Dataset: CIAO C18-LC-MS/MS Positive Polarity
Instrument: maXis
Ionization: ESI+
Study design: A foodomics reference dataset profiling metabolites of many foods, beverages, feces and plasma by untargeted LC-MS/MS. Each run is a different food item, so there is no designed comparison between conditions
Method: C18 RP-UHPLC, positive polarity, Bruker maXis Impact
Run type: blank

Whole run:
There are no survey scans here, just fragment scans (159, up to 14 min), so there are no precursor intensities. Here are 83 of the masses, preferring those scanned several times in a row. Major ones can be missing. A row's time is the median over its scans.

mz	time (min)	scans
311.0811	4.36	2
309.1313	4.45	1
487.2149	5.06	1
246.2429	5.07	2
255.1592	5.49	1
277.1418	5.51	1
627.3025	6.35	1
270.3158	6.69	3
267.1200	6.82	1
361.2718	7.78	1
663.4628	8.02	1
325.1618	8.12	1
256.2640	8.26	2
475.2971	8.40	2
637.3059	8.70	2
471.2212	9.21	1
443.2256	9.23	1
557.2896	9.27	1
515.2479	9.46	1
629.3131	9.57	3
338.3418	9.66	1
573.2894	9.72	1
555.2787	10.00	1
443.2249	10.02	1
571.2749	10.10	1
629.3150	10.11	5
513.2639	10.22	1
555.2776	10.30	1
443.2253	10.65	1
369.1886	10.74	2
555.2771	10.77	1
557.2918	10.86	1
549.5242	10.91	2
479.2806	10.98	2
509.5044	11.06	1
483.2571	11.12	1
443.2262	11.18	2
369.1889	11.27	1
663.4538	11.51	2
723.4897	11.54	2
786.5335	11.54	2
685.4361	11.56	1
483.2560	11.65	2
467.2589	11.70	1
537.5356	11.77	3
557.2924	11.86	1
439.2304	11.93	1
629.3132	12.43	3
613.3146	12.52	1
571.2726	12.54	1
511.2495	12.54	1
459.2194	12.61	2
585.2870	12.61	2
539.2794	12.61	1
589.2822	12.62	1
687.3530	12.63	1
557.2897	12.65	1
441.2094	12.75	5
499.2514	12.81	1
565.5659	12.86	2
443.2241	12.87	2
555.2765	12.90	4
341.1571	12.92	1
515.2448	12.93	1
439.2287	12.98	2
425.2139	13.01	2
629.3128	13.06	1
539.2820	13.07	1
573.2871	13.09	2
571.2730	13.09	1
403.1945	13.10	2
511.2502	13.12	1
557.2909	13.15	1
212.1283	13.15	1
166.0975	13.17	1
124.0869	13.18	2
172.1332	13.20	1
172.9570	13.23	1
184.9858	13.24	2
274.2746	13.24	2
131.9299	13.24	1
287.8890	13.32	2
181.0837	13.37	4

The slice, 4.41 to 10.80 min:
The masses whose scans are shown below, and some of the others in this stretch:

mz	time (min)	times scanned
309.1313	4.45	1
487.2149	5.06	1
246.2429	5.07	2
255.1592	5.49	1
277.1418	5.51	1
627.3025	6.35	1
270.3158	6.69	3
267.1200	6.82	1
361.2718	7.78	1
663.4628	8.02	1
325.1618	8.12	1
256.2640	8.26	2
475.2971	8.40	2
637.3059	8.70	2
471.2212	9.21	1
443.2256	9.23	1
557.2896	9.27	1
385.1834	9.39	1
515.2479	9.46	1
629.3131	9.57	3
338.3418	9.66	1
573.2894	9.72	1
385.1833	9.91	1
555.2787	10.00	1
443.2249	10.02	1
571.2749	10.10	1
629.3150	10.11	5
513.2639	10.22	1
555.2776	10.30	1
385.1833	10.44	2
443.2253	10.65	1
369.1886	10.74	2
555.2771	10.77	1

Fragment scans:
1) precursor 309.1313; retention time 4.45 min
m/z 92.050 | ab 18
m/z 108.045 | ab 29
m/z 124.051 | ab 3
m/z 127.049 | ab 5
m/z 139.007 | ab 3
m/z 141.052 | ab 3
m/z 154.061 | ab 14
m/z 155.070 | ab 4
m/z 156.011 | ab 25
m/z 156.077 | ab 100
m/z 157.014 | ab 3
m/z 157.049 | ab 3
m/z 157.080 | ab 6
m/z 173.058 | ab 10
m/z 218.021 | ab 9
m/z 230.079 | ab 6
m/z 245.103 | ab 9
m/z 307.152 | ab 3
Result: Small ions: 108.045 C6H6NO+, 92.050 C6H6N+.

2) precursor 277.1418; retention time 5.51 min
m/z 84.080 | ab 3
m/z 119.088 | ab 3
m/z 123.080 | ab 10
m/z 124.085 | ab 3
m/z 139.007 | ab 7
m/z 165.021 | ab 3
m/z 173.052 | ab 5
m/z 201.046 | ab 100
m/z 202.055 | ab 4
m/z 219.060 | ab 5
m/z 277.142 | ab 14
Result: Composition C14H22NaO4+; not identified further. This ion alone may not settle the call. Some main peaks are unassigned, so the spectrum may be mixed.

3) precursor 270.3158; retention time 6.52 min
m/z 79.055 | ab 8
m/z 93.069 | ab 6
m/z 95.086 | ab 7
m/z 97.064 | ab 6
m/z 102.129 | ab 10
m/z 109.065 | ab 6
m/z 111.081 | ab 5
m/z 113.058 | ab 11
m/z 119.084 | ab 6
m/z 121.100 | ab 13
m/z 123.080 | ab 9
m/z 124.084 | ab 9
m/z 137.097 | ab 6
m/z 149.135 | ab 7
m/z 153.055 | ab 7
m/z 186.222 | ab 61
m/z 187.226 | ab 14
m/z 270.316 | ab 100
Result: Composition C18H40N+; not identified further.

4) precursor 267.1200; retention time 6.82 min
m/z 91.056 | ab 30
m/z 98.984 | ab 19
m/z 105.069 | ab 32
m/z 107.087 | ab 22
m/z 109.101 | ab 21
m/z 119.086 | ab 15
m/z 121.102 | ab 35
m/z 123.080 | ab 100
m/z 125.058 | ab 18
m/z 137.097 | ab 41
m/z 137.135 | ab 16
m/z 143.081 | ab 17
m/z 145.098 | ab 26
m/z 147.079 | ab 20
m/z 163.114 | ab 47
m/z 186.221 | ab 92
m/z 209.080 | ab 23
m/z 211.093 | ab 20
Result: Small ions: 143.081 C6H11N2O2+, 121.102 C9H13+, 109.101 C8H13+, 105.069 C8H9+.

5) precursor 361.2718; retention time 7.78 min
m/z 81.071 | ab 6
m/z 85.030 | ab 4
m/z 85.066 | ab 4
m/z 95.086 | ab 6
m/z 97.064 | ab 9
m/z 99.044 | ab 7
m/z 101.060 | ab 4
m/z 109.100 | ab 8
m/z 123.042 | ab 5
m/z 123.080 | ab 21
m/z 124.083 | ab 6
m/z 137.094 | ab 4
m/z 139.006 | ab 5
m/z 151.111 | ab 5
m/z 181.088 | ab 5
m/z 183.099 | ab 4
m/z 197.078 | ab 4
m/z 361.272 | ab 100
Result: Small ions: 95.086 C7H11+, 85.066 C5H9O+.

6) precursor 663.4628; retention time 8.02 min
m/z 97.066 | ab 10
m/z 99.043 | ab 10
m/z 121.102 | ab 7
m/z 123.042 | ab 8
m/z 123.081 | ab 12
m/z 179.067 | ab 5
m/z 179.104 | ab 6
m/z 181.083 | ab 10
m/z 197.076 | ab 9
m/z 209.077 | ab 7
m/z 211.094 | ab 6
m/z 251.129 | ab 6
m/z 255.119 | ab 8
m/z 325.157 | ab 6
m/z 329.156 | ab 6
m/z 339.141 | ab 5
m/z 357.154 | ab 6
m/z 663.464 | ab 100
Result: Small ions: 121.102 C9H13+, 97.066 C6H9O+.

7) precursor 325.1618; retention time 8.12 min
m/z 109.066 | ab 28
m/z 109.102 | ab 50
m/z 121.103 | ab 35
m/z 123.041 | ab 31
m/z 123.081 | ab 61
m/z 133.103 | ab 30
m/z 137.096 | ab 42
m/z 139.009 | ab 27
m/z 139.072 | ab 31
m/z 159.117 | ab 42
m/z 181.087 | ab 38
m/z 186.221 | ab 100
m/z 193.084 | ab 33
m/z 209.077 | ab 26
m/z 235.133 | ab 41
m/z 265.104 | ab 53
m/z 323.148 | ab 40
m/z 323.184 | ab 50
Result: Small ions: 159.117 C12H15+, 109.066 C7H9O+.

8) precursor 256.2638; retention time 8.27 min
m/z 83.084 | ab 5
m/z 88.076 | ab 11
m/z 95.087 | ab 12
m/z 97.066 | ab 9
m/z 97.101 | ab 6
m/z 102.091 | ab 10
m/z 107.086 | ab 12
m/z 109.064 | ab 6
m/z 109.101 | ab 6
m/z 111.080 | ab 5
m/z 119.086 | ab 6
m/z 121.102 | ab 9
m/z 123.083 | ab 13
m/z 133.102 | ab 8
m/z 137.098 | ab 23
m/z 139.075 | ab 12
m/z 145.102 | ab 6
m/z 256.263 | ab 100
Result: Composition C16H34NO+; not identified further.

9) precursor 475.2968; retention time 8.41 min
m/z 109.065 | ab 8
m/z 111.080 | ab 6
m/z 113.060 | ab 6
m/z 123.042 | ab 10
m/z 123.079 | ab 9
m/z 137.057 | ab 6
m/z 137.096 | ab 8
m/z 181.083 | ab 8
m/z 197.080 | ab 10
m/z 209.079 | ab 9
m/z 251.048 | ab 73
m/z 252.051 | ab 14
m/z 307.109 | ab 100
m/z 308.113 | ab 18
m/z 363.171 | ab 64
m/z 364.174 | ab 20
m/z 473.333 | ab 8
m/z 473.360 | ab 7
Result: C28H44O4P+; most likely C28H43O4P as [M+H]+. No structure assigned.
Structure candidates for C28H43O4P [M+H]+, most likely first:
bis(2,4-ditert-butylphenyl) hydrogen phosphate, CC(C)(C)c1ccc(OP(=O)(O)Oc2ccc(C(C)(C)C)cc2C(C)(C)C)c(C(C)(C)C)c1 (0.44)
bis(2,6-ditert-butylphenyl) hydrogen phosphate, CC(C)(C)c1cccc(C(C)(C)C)c1OP(=O)(O)Oc1c(C(C)(C)C)cccc1C(C)(C)C (0.07)
bis(4-tert-butylphenyl) 2-ethylhexyl phosphate, CCCCC(CC)COP(=O)(Oc1ccc(C(C)(C)C)cc1)Oc1ccc(C(C)(C)C)cc1 (0.04)
CC(C)(C)CC(C)(C)c1ccc(OP(=O)(O)Oc2ccc(C(C)(C)CC(C)(C)C)cc2)cc1 (0.03)
none of these (0.42)
Peak formulas, by exact mass:
109.065: C7H9O+
111.080: C7H11O+
307.109: C16H20O4P+
363.171: C20H28O4P+

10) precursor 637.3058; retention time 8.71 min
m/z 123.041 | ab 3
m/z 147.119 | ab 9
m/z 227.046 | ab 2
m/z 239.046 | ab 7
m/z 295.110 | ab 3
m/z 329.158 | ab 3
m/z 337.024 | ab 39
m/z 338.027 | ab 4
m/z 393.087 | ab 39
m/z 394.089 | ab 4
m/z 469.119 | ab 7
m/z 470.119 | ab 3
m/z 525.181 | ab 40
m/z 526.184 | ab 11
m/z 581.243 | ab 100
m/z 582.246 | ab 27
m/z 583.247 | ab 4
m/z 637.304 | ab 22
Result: Best ion formula, uncertain: C33H51O8P2+.
Structure candidates for C33H50O8P2 [M+H]+, most likely first:
CC(C)(C)c1ccc(OP2(=O)OCC3(CO2)COP(=O)(Oc2ccc(C(C)(C)C)cc2C(C)(C)C)OC3)c(C(C)(C)C)c1 (0.47)
none of these (0.53)
Peak formulas, by exact mass:
239.046: C11H12O4P+
393.087: C15H23O8P2+
469.119: C21H27O8P2+
525.181: C25H35O8P2+
581.243: C29H43O8P2+ loss of C4H8
637.304: C33H51O8P2+ (precursor)

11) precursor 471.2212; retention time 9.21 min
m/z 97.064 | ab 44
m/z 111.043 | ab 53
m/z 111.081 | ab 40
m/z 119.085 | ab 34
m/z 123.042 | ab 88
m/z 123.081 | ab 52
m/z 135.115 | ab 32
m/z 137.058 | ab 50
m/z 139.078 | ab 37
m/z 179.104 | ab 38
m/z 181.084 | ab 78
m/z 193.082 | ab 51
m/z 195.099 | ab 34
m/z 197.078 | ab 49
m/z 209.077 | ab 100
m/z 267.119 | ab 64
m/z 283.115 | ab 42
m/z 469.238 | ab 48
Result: Small ions: 119.085 C9H11+, 111.081 C7H11O+. Candidate ion formulas, none certain: C21H36NaO10+, score 0.14.

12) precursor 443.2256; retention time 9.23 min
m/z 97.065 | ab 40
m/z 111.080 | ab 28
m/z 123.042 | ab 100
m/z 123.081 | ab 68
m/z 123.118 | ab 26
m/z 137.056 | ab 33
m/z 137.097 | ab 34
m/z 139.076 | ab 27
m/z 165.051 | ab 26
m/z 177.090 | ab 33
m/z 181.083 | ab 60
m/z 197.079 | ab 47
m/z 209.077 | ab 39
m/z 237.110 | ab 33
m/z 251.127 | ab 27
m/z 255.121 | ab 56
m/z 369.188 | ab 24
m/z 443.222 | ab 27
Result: C20H36NaO9+; most likely C20H36O9 as [M+Na]+. No structure assigned.
Peak formulas, by exact mass:
97.065: C6H9O+
111.080: C7H11O+
123.118: C9H15+
139.076: C8H11O2+
165.051: C7H10NaO3+
369.188: C17H30NaO7+ loss of C3H6O2
443.222: C20H36NaO9+ (precursor)

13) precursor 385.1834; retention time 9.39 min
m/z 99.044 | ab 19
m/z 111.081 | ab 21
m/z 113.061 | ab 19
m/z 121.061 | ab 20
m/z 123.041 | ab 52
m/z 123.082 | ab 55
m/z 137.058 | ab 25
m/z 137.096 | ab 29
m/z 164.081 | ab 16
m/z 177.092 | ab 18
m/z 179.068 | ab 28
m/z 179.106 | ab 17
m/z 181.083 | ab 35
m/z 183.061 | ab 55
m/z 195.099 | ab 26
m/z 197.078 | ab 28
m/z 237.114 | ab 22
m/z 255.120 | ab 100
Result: Small ions: 113.061 C6H9O2+.

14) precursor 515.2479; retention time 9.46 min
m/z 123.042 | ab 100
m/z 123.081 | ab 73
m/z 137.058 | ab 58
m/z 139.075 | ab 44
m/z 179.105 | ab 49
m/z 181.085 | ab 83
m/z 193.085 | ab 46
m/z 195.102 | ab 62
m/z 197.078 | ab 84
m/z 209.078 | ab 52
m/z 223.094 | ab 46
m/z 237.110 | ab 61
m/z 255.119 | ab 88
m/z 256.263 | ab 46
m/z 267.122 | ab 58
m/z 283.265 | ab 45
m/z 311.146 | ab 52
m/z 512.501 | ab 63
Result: Best ion formula, uncertain: C23H40NaO11+. This scan alone may not settle the call.
Peak formulas, by exact mass:
139.075: C8H11O2+
283.265: C18H35O2+
311.146: C14H24NaO6+

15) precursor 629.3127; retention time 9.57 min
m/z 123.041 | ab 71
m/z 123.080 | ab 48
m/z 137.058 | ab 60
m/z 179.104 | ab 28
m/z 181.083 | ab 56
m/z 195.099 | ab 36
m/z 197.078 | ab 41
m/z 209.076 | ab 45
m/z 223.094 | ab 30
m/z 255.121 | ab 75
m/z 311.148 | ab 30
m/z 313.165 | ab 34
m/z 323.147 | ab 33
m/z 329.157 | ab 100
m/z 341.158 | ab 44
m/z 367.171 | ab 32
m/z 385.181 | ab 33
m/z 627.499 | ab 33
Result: No annotation.

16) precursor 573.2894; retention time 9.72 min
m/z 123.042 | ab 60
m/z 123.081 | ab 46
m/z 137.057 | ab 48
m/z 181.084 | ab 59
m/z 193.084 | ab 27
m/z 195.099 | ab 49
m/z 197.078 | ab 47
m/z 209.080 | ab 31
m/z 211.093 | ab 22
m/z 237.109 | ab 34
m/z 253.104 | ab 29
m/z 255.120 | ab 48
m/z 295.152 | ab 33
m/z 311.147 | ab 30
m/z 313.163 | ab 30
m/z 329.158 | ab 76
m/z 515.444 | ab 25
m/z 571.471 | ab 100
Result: No annotation.

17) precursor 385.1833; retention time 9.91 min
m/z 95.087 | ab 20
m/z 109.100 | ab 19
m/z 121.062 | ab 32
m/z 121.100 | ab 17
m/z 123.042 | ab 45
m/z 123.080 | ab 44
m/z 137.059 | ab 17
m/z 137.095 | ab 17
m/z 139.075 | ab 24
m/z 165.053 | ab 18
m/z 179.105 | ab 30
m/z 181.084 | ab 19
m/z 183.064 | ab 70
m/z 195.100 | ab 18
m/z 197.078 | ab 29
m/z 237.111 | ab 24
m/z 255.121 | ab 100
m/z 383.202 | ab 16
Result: Small ions: 121.100 C9H13+. Candidate ion formulas, none certain: C17H30NaO8+, score 0.13.

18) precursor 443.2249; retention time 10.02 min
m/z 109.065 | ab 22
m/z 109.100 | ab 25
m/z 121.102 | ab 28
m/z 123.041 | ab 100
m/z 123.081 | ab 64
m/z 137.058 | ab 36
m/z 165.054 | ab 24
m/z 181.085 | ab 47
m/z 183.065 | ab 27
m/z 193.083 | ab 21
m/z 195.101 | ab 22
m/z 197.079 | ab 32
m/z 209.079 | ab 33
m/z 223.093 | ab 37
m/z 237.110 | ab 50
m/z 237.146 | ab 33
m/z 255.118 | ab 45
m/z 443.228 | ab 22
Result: Best ion formula, uncertain: C20H36NaO9+. This scan alone may not settle the call.
Peak formulas, by exact mass:
109.065: C7H9O+
121.102: C9H13+
165.054: C9H9O3+
237.146: C12H22NaO3+
443.228: C20H36NaO9+ (precursor)

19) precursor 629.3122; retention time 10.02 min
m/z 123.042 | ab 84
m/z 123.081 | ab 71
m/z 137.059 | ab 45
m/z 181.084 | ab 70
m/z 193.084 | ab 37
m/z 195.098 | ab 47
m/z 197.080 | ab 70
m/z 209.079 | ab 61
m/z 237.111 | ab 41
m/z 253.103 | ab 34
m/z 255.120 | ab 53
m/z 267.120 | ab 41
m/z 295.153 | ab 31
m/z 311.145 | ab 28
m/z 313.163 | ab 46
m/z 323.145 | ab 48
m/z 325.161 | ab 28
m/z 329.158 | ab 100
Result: Candidate ion formulas, none certain: C29H50NaO13+, score 0.10.

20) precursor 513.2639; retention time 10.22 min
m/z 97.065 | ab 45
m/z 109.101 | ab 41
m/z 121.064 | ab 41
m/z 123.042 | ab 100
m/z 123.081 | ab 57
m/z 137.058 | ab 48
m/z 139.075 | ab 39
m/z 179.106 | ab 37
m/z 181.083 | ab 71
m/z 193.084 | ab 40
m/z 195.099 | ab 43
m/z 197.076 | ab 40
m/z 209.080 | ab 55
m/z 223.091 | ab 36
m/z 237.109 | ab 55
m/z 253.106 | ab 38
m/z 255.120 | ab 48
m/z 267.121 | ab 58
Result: Small ions: 109.101 C8H13+.

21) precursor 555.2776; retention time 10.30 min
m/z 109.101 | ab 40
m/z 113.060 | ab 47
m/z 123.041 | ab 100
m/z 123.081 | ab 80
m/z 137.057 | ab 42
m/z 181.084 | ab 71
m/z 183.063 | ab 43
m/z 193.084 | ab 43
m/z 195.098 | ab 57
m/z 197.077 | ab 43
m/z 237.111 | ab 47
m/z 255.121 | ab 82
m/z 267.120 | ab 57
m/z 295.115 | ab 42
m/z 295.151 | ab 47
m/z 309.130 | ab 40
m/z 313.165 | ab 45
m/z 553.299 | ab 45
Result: Small ions: 109.101 C8H13+. Candidate ion formulas, none certain: C26H44NaO11+, score 0.13.

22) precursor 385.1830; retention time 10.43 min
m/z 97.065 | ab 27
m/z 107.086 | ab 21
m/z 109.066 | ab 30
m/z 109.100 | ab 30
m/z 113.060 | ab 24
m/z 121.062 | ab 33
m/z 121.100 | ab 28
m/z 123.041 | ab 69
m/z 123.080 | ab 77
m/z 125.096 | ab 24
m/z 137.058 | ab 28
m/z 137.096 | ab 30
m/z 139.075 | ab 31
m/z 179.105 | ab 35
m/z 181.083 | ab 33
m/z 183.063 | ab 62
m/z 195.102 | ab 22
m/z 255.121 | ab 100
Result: C17H30NaO8+; most likely C17H30O8 as [M+Na]+. No structure assigned. This scan alone may not settle the call.
Peak formulas, by exact mass:
97.065: C6H9O+
107.086: C8H11+
109.066: C7H9O+
109.100: C8H13+
113.060: C6H9O2+
121.062: C6H10NaO+
121.100: C9H13+
125.096: C8H13O+
139.075: C8H11O2+
179.105: C9H16NaO2+

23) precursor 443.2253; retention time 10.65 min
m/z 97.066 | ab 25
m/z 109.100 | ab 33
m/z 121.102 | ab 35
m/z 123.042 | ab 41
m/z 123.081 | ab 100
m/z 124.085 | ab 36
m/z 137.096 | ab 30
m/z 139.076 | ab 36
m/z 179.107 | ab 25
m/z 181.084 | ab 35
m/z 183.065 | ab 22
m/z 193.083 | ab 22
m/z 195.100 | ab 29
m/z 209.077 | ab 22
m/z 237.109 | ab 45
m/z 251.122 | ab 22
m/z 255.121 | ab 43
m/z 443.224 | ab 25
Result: Best ion formula, uncertain: C20H36NaO9+. This scan alone may not settle the call.
Peak formulas, by exact mass:
109.100: C8H13+
121.102: C9H13+
139.076: C8H11O2+
179.107: C11H15O2+
443.224: C20H36NaO9+ (precursor)

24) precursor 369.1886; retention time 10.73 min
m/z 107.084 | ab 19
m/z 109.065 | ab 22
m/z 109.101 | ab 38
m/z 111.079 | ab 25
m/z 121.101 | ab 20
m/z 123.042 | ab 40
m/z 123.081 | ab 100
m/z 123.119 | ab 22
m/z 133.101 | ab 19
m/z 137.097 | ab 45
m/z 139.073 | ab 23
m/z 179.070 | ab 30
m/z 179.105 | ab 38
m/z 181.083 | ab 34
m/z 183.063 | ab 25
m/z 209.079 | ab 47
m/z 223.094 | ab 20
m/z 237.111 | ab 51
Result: C17H30NaO7+; most likely C17H30O7 as [M+Na]+. No structure assigned. This scan alone may not settle the call.
Peak formulas, by exact mass:
109.065: C7H9O+
109.101: C8H13+
111.079: C5H12NaO+
121.101: C9H13+
133.101: C10H13+
139.073: C6H12NaO2+
179.105: C9H16NaO2+

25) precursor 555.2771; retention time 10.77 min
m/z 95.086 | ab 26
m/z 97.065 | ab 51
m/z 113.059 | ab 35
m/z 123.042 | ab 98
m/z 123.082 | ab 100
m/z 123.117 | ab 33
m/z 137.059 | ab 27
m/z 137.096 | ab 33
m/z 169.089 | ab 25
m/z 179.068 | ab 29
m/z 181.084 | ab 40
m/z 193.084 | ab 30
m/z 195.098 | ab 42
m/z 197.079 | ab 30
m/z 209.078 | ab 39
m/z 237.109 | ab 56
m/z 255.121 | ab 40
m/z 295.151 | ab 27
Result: Small ions: 123.117 C9H15+, 95.086 C7H11+.

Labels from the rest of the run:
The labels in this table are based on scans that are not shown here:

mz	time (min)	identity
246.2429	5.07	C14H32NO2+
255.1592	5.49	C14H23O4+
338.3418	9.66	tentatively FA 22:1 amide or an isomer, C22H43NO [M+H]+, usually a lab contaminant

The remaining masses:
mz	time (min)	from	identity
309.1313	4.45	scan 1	unknown
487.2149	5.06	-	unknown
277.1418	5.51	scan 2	probably C14H22NaO4+ (the spectrum may be mixed)
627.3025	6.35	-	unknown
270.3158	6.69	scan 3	probably C18H40N+
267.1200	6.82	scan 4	unknown
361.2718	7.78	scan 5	unknown
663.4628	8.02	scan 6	unknown
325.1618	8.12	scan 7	unknown
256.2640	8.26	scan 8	probably C16H34NO+
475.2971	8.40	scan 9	probably C28H43O4P [M+H]+
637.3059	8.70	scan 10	tentatively C33H51O8P2+
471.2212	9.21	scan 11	unknown
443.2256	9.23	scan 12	probably C20H36O9 [M+Na]+
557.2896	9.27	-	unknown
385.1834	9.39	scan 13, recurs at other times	unknown (perhaps background, or a peak's tail)
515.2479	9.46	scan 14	tentatively C23H40NaO11+
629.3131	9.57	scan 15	unknown
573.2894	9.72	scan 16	unknown
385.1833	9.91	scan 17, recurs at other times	unknown (perhaps background, or a peak's tail)
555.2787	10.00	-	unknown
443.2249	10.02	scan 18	tentatively C20H36NaO9+
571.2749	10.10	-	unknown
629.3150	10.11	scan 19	unknown
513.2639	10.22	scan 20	unknown
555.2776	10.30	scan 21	unknown
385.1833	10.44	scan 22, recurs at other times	probably C17H30O8 [M+Na]+ (perhaps background, or a peak's tail)
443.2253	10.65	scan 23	tentatively C20H36NaO9+
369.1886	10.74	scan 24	probably C17H30O7 [M+Na]+
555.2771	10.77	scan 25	unknown